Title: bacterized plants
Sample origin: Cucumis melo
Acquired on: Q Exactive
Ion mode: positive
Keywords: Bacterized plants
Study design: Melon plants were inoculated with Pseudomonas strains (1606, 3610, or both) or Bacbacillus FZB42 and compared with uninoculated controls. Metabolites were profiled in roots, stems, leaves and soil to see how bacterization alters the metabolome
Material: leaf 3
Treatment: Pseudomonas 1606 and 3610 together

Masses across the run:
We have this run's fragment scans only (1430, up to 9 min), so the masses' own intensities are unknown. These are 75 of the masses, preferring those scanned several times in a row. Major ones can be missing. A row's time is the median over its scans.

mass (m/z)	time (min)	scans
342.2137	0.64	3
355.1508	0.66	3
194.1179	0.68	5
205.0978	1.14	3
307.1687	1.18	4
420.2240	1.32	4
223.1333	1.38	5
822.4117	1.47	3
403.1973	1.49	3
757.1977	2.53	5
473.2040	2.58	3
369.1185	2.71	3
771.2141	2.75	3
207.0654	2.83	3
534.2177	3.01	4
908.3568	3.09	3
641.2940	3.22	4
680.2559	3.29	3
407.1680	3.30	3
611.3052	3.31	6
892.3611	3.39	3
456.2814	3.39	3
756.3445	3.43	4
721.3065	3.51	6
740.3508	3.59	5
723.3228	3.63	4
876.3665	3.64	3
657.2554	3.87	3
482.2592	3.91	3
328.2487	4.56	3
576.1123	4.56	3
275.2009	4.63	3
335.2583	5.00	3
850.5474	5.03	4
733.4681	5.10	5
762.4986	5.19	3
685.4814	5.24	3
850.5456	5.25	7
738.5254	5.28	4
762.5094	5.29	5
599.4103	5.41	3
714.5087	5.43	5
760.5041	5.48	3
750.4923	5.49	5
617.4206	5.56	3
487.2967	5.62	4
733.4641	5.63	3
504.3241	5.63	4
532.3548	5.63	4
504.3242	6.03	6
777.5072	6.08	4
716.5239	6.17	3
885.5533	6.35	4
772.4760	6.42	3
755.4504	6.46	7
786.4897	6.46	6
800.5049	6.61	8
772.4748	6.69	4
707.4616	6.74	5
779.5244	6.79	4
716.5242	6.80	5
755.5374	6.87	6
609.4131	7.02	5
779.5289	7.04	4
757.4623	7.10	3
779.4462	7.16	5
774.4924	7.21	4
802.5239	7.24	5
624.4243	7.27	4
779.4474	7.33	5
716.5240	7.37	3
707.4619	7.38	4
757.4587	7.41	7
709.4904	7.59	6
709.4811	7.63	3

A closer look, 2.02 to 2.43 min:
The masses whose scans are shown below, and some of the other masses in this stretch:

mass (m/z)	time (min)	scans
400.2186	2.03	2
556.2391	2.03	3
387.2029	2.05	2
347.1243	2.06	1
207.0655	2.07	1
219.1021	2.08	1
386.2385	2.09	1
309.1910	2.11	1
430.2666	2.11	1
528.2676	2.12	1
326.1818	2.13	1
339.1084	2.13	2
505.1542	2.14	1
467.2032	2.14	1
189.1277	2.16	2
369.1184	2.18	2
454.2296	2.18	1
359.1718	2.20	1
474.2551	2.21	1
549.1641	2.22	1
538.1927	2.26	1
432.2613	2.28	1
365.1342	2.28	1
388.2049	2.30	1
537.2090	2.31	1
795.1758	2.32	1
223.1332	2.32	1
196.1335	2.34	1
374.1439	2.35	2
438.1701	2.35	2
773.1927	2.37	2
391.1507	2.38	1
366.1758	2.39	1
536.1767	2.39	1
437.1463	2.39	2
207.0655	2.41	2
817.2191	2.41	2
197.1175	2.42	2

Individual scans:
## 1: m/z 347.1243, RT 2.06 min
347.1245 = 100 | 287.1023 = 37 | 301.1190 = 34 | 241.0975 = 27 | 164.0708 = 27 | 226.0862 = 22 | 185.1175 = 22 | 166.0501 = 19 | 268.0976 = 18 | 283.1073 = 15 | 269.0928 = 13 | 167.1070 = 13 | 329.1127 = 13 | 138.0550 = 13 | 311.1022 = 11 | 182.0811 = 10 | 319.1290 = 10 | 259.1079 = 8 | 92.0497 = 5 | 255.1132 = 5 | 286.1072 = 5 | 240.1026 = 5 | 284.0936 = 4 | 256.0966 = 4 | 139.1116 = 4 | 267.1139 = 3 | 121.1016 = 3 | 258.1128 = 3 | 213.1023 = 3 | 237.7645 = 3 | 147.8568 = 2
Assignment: Ion C17H19N2O6+, likely [M+H]+ of C17H18N2O6; structure open.
Annotated peaks: m/z 347.1245 C17H19N2O6+ precursor | m/z 329.1127 C17H17N2O5+ (H2O lost) | m/z 319.1290 C16H19N2O5+ (CO lost) | m/z 311.1022 C17H15N2O4+ (2 H2O lost) | m/z 301.1190 C16H17N2O4+ (CH2O2 lost) | m/z 287.1023 C15H15N2O4+ (C2H4O2 lost) | m/z 286.1072 C16H16NO4+ (CH3NO2 lost) | m/z 283.1073 C16H15N2O3+ (CH2O2 + H2O lost) | m/z 269.0928 C15H13N2O3+ (C2H6O3 lost) | m/z 268.0976 C16H14NO3+ (CH5NO3 lost) | m/z 267.1139 C16H15N2O2+ (CH4O4 lost) | m/z 259.1079 C14H15N2O3+ (C3H4O3 lost) | m/z 258.1128 C15H16NO3+ (C2H3NO3 lost) | m/z 256.0966 C15H14NO3+ (C2H5NO3 lost) | m/z 255.1132 C15H15N2O2+ (C2H4O4 lost) | m/z 241.0975 C14H13N2O2+ | m/z 240.1026 C15H14NO2+ | m/z 226.0862 C14H12NO2+ | m/z 213.1023 C13H13N2O+ | m/z 182.0811 C9H12NO3+ | m/z 167.1070 C10H15O2+ | m/z 166.0501 C8H8NO3+ | m/z 164.0708 C9H10NO2+ | m/z 139.1116 C9H15O+ | m/z 138.0550 C7H8NO2+ | m/z 121.1016 C9H13+ | m/z 92.0497 C6H6N+

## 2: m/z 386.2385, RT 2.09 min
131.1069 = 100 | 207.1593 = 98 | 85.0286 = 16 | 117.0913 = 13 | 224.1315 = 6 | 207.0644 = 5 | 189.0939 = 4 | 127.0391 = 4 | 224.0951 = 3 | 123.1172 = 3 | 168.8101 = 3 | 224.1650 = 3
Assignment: Ion C16H36NO9+, likely [M+NH4]+ of C16H32O9; structure open.
Annotated peaks: m/z 207.1593 C10H23O4+ | m/z 131.1069 C7H15O2+ | m/z 117.0913 C6H13O2+ | m/z 85.0286 C4H5O2+

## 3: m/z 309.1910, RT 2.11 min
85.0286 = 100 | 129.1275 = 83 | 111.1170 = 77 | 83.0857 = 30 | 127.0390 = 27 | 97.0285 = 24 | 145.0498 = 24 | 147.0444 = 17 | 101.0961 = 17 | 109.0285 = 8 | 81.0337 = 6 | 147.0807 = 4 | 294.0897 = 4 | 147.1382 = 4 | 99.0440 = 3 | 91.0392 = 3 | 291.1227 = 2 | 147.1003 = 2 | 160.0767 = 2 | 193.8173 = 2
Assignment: Ion C14H29O7+, likely [M+H]+ of C14H28O7; structure open. Likely class: Fatty Acyls.
Annotated peaks: m/z 147.0444 C9H7O2+ | m/z 145.0498 C6H9O4+ | m/z 129.1275 C8H17O+ | m/z 127.0390 C6H7O3+ | m/z 111.1170 C8H15+ | m/z 109.0285 C6H5O2+ | m/z 101.0961 C6H13O+ | m/z 97.0285 C5H5O2+ | m/z 85.0286 C4H5O2+ | m/z 83.0857 C6H11+ | m/z 81.0337 C5H5O+

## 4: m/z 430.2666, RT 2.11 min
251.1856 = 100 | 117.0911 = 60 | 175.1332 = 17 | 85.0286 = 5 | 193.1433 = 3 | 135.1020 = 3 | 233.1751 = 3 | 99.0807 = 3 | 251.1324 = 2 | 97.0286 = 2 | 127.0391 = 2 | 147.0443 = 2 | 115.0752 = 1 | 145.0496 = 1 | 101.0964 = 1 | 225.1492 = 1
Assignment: Ion C18H40NO10+, likely [M+NH4]+ of C18H36O10; structure open. Likely class: Organooxygen compounds.
Annotated peaks: m/z 251.1856 C12H27O5+ | m/z 175.1332 C9H19O3+ | m/z 117.0911 C6H13O2+ | m/z 85.0286 C4H5O2+

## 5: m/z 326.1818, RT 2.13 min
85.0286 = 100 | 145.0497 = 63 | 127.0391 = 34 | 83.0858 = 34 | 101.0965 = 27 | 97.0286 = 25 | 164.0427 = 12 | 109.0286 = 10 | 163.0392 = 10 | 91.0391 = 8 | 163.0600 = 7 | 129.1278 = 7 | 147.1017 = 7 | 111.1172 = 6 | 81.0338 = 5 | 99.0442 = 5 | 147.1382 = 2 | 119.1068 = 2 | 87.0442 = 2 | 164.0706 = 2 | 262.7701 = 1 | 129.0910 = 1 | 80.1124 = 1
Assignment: Ion C13H28NO8+, likely [M+NH4]+ of C13H24O8; structure open. Likely class: Fatty Acyls.
Annotated peaks: m/z 163.0600 C6H11O5+ | m/z 163.0392 C9H7O3+ | m/z 147.1017 C7H15O3+ | m/z 145.0497 C6H9O4+ | m/z 129.1278 C8H17O+ | m/z 127.0391 C6H7O3+ | m/z 111.1172 C8H15+ | m/z 109.0286 C6H5O2+ | m/z 101.0965 C6H13O+ | m/z 99.0442 C5H7O2+ | m/z 97.0286 C5H5O2+ | m/z 91.0391 C3H7O3+ | m/z 85.0286 C4H5O2+ | m/z 83.0858 C6H11+ | m/z 81.0338 C5H5O+

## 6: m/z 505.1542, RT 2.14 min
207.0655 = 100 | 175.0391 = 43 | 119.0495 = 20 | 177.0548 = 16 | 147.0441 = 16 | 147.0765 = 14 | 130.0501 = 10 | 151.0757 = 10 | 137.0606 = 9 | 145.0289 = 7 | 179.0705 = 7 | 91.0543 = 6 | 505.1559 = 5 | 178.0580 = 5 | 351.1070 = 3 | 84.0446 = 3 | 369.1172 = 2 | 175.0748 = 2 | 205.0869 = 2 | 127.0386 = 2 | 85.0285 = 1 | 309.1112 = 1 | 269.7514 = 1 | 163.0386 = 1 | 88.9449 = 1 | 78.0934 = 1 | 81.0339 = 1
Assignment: Ion formula C21H29O14+; adduct and structure open. Likely class: Fatty Acyls.
Annotated peaks: m/z 505.1559 C21H29O14+ precursor | m/z 207.0655 C11H11O4+ | m/z 179.0705 C10H11O3+ | m/z 177.0548 C10H9O3+ | m/z 175.0391 C10H7O3+ | m/z 151.0757 C9H11O2+ | m/z 147.0441 C9H7O2+ | m/z 145.0289 C9H5O2+ | m/z 137.0606 C8H9O2+ | m/z 119.0495 C8H7O+ | m/z 91.0543 C7H7+

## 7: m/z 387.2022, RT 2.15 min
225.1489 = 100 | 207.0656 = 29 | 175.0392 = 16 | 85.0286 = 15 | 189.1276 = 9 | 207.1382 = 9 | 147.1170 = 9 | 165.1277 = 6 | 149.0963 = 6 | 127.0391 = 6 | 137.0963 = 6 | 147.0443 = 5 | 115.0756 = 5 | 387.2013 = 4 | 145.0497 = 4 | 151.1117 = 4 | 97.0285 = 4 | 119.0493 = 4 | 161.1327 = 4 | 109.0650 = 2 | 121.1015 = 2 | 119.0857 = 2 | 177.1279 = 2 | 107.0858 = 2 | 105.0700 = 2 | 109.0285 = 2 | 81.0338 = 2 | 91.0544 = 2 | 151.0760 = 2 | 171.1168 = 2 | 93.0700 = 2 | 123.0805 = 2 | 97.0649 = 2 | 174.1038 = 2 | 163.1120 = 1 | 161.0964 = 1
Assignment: Ion C19H31O8+, likely [M+H]+ of C19H30O8; structure open.
Structure candidates for C19H30O8 [M+H]+, most likely first: CC1=CC(=O)CC(C)(C)C1=CC(O)C(C)OC1OC(CO)C(O)C(O)C1O, p=10% | something else, p=90%
Annotated peaks: m/z 387.2013 C19H31O8+ precursor | m/z 225.1489 C13H21O3+ | m/z 207.1382 C13H19O2+ | m/z 207.0656 C11H11O4+ | m/z 189.1276 C13H17O+ | m/z 175.0392 C10H7O3+ | m/z 165.1277 C11H17O+ | m/z 149.0963 C10H13O+ | m/z 147.1170 C11H15+ | m/z 147.0443 C9H7O2+ | m/z 145.0497 C6H9O4+ | m/z 137.0963 C9H13O+ | m/z 127.0391 C6H7O3+ | m/z 115.0756 C6H11O2+ | m/z 85.0286 C4H5O2+

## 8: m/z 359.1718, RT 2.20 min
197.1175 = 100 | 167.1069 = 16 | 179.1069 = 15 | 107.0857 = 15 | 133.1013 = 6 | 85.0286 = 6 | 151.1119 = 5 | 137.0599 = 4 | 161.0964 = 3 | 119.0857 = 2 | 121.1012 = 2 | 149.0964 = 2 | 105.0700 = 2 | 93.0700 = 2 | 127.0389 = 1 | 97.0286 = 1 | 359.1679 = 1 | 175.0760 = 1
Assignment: Ion C17H27O8+, likely [M+H]+ of C17H26O8; structure open.
Annotated peaks: m/z 359.1679 C17H27O8+ precursor | m/z 197.1175 C11H17O3+ | m/z 179.1069 C11H15O2+ | m/z 167.1069 C10H15O2+ | m/z 151.1119 C10H15O+ | m/z 133.1013 C10H13+ | m/z 107.0857 C8H11+ | m/z 85.0286 C4H5O2+

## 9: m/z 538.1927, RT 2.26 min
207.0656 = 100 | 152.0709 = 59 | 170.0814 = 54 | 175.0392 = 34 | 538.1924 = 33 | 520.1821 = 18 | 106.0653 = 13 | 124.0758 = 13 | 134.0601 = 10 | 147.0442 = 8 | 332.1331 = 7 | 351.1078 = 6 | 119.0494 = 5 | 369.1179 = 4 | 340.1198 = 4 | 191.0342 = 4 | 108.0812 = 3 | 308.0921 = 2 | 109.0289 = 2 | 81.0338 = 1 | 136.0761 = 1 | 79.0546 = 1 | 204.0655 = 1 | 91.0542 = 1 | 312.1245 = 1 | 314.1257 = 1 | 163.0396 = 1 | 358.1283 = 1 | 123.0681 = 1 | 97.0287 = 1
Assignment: Ion formula C25H32NO12+; adduct and structure open.
Annotated peaks: m/z 538.1924 C25H32NO12+ precursor | m/z 520.1821 C25H30NO11+ (H2O lost) | m/z 369.1179 C17H21O9+ | m/z 351.1078 C17H19O8+ | m/z 340.1198 C19H18NO5+ | m/z 332.1331 C14H22NO8+ | m/z 207.0656 C11H11O4+ | m/z 175.0392 C10H7O3+ | m/z 170.0814 C8H12NO3+ | m/z 152.0709 C8H10NO2+ | m/z 147.0442 C9H7O2+ | m/z 134.0601 C8H8NO+ | m/z 124.0758 C7H10NO+ | m/z 119.0494 C8H7O+ | m/z 106.0653 C7H8N+

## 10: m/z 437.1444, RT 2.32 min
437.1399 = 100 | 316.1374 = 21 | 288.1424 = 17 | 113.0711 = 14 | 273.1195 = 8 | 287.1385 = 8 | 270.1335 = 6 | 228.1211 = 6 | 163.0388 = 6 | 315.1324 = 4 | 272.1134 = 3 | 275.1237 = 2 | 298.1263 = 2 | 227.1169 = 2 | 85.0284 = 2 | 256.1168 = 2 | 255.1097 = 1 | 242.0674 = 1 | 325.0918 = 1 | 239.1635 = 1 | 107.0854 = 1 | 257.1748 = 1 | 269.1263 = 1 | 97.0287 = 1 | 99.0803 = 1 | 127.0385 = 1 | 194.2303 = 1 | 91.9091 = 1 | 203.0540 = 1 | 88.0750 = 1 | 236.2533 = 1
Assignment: Fragments with one fitting formula: 113.0711 C5H9N2O+, 85.0284 C4H5O2+.

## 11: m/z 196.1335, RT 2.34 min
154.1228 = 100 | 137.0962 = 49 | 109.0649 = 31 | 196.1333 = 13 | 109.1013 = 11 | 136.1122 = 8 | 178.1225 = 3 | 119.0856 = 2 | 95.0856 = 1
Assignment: Ion formula C11H18NO2+; adduct and structure open.
Annotated peaks: m/z 196.1333 C11H18NO2+ precursor | m/z 154.1228 C9H16NO+ (C2H2O lost) | m/z 137.0962 C9H13O+ (C2H5NO lost) | m/z 136.1122 C9H14N+ (C2H4O2 lost) | m/z 109.1013 C8H13+ (C3H5NO2 lost) | m/z 109.0649 C7H9O+ (C4H9NO lost)

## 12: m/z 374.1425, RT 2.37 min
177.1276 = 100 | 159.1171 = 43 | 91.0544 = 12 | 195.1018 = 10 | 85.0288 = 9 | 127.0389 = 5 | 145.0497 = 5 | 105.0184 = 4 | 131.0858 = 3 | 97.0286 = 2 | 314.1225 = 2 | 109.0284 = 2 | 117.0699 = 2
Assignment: Ranked ion formulas (unconfirmed): C20H24NO4S+ 0.64; C14H25NNaO9+ 0.34. The first would be C20H23NO4S as [M+H]+. Under C20H24NO4S+: assigned product ions: 195.1018 C11H15O3+, 177.1276 C12H17O+, 159.1171 C12H15+, 145.0497 C6H9O4+, 127.0389 C6H7O3+, 105.0184 C3H5O4+, 91.0544 C7H7+, 85.0288 C4H5O2+.

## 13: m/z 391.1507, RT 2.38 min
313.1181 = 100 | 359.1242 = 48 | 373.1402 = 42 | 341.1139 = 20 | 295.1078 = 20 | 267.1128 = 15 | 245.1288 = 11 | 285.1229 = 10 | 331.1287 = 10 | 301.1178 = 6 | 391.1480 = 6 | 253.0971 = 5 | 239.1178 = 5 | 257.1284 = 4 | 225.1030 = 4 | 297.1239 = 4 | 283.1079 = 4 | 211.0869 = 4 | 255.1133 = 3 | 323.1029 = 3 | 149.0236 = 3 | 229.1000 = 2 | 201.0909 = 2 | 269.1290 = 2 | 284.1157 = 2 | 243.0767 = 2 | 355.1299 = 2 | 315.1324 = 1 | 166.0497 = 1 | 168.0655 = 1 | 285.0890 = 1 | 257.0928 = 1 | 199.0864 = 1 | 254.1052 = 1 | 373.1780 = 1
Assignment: Ion C19H23N2O7+, likely [M+H]+ of C19H22N2O7; structure open.
Structure candidates for C19H22N2O7 [M+H]+, most likely first: Cc1c(C=O)[nH]c(Cc2[nH]c(C(=O)O)c(C)c2CCC(=O)O)c1CCC(=O)O, p=16% | something else, p=84%
Annotated peaks: m/z 391.1480 C19H23N2O7+ precursor | m/z 373.1402 C19H21N2O6+ (H2O lost) | m/z 359.1242 C18H19N2O6+ (CH4O lost) | m/z 341.1139 C18H17N2O5+ | m/z 331.1287 C17H19N2O5+ (C2H4O2 lost) | m/z 313.1181 C17H17N2O4+ (C2H6O3 lost) | m/z 301.1178 C16H17N2O4+ (C3H6O3 lost) | m/z 297.1239 C17H17N2O3+ (C2H6O4 lost) | m/z 295.1078 C17H15N2O3+ | m/z 285.1229 C16H17N2O3+ | m/z 267.1128 C16H15N2O2+ | m/z 257.1284 C15H17N2O2+ | m/z 253.0971 C15H13N2O2+ | m/z 245.1288 C14H17N2O2+ | m/z 239.1178 C15H15N2O+ | m/z 225.1030 C14H13N2O+

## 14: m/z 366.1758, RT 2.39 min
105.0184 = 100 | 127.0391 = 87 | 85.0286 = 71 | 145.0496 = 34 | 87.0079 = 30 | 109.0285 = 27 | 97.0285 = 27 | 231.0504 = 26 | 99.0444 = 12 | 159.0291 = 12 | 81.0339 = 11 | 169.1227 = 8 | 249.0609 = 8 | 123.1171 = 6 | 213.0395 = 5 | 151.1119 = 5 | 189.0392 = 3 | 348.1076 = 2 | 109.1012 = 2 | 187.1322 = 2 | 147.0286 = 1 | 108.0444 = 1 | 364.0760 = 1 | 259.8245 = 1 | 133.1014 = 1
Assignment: Ion C15H28NO9+, likely [M+NH4]+ of C15H24O9; structure open.
Structure candidates for C15H24O9 [M+NH4]+, most likely first: CCC=CCCOC1OC(COC(=O)CC(=O)O)C(O)C(O)C1O, p=43% | something else, p=57%
Annotated peaks: m/z 249.0609 C9H13O8+ | m/z 169.1227 C10H17O2+ | m/z 159.0291 C6H7O5+ | m/z 151.1119 C10H15O+ | m/z 145.0496 C6H9O4+ | m/z 127.0391 C6H7O3+ | m/z 123.1171 C9H15+ | m/z 109.0285 C6H5O2+ | m/z 105.0184 C3H5O4+ | m/z 99.0444 C5H7O2+ | m/z 97.0285 C5H5O2+ | m/z 87.0079 C3H3O3+ | m/z 85.0286 C4H5O2+ | m/z 81.0339 C5H5O+

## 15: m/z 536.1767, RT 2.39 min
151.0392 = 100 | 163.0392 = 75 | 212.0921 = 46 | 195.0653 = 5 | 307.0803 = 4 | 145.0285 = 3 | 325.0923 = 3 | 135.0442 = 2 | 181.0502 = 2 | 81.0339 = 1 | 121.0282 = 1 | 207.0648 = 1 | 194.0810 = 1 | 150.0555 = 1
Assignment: Ion formula C25H30NO12+; adduct and structure open.
Annotated peaks: m/z 307.0803 C15H15O7+ | m/z 212.0921 C10H14NO4+ | m/z 195.0653 C10H11O4+ | m/z 163.0392 C9H7O3+ | m/z 151.0392 C8H7O3+

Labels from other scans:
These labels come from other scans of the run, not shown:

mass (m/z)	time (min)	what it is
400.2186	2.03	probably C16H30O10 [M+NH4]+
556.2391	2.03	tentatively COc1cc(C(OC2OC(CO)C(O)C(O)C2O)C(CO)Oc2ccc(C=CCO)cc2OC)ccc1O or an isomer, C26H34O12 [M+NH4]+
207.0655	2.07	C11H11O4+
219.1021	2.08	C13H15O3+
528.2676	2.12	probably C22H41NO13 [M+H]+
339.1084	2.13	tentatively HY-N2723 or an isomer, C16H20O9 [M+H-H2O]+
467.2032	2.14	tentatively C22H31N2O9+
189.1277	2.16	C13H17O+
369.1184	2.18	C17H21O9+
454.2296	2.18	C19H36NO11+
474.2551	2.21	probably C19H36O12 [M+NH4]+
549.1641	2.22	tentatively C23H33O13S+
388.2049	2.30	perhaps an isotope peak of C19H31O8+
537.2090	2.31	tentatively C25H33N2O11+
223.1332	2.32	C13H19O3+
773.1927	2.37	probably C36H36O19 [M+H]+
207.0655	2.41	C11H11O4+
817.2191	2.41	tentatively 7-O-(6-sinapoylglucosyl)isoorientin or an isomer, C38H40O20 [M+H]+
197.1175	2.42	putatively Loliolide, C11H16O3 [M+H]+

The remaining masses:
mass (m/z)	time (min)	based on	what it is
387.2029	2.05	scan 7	probably C19H30O8 [M+H]+
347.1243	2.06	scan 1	probably C17H18N2O6 [M+H]+
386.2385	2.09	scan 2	probably C16H32O9 [M+NH4]+
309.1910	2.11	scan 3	probably C14H28O7 [M+H]+
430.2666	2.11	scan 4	probably C18H36O10 [M+NH4]+
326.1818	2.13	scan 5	probably C13H24O8 [M+NH4]+
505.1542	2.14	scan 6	C21H29O14+
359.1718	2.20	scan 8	probably C17H26O8 [M+H]+
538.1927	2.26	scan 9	C25H32NO12+
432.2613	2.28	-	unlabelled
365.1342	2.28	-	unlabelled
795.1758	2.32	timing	probably [M+Na]+ of the molecule that gives 773.1927 (C36H36O19)
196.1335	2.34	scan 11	C11H18NO2+
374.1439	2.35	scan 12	unlabelled
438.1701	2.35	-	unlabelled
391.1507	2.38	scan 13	probably C19H22N2O7 [M+H]+
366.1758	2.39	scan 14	probably C15H24O9 [M+NH4]+
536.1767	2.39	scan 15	C25H30NO12+
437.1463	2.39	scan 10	unlabelled

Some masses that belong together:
- At 2.37 min, 2 masses probably come from one molecule, C36H36O19: 773.1927 [M+H]+ and 795.1758 [M+Na]+.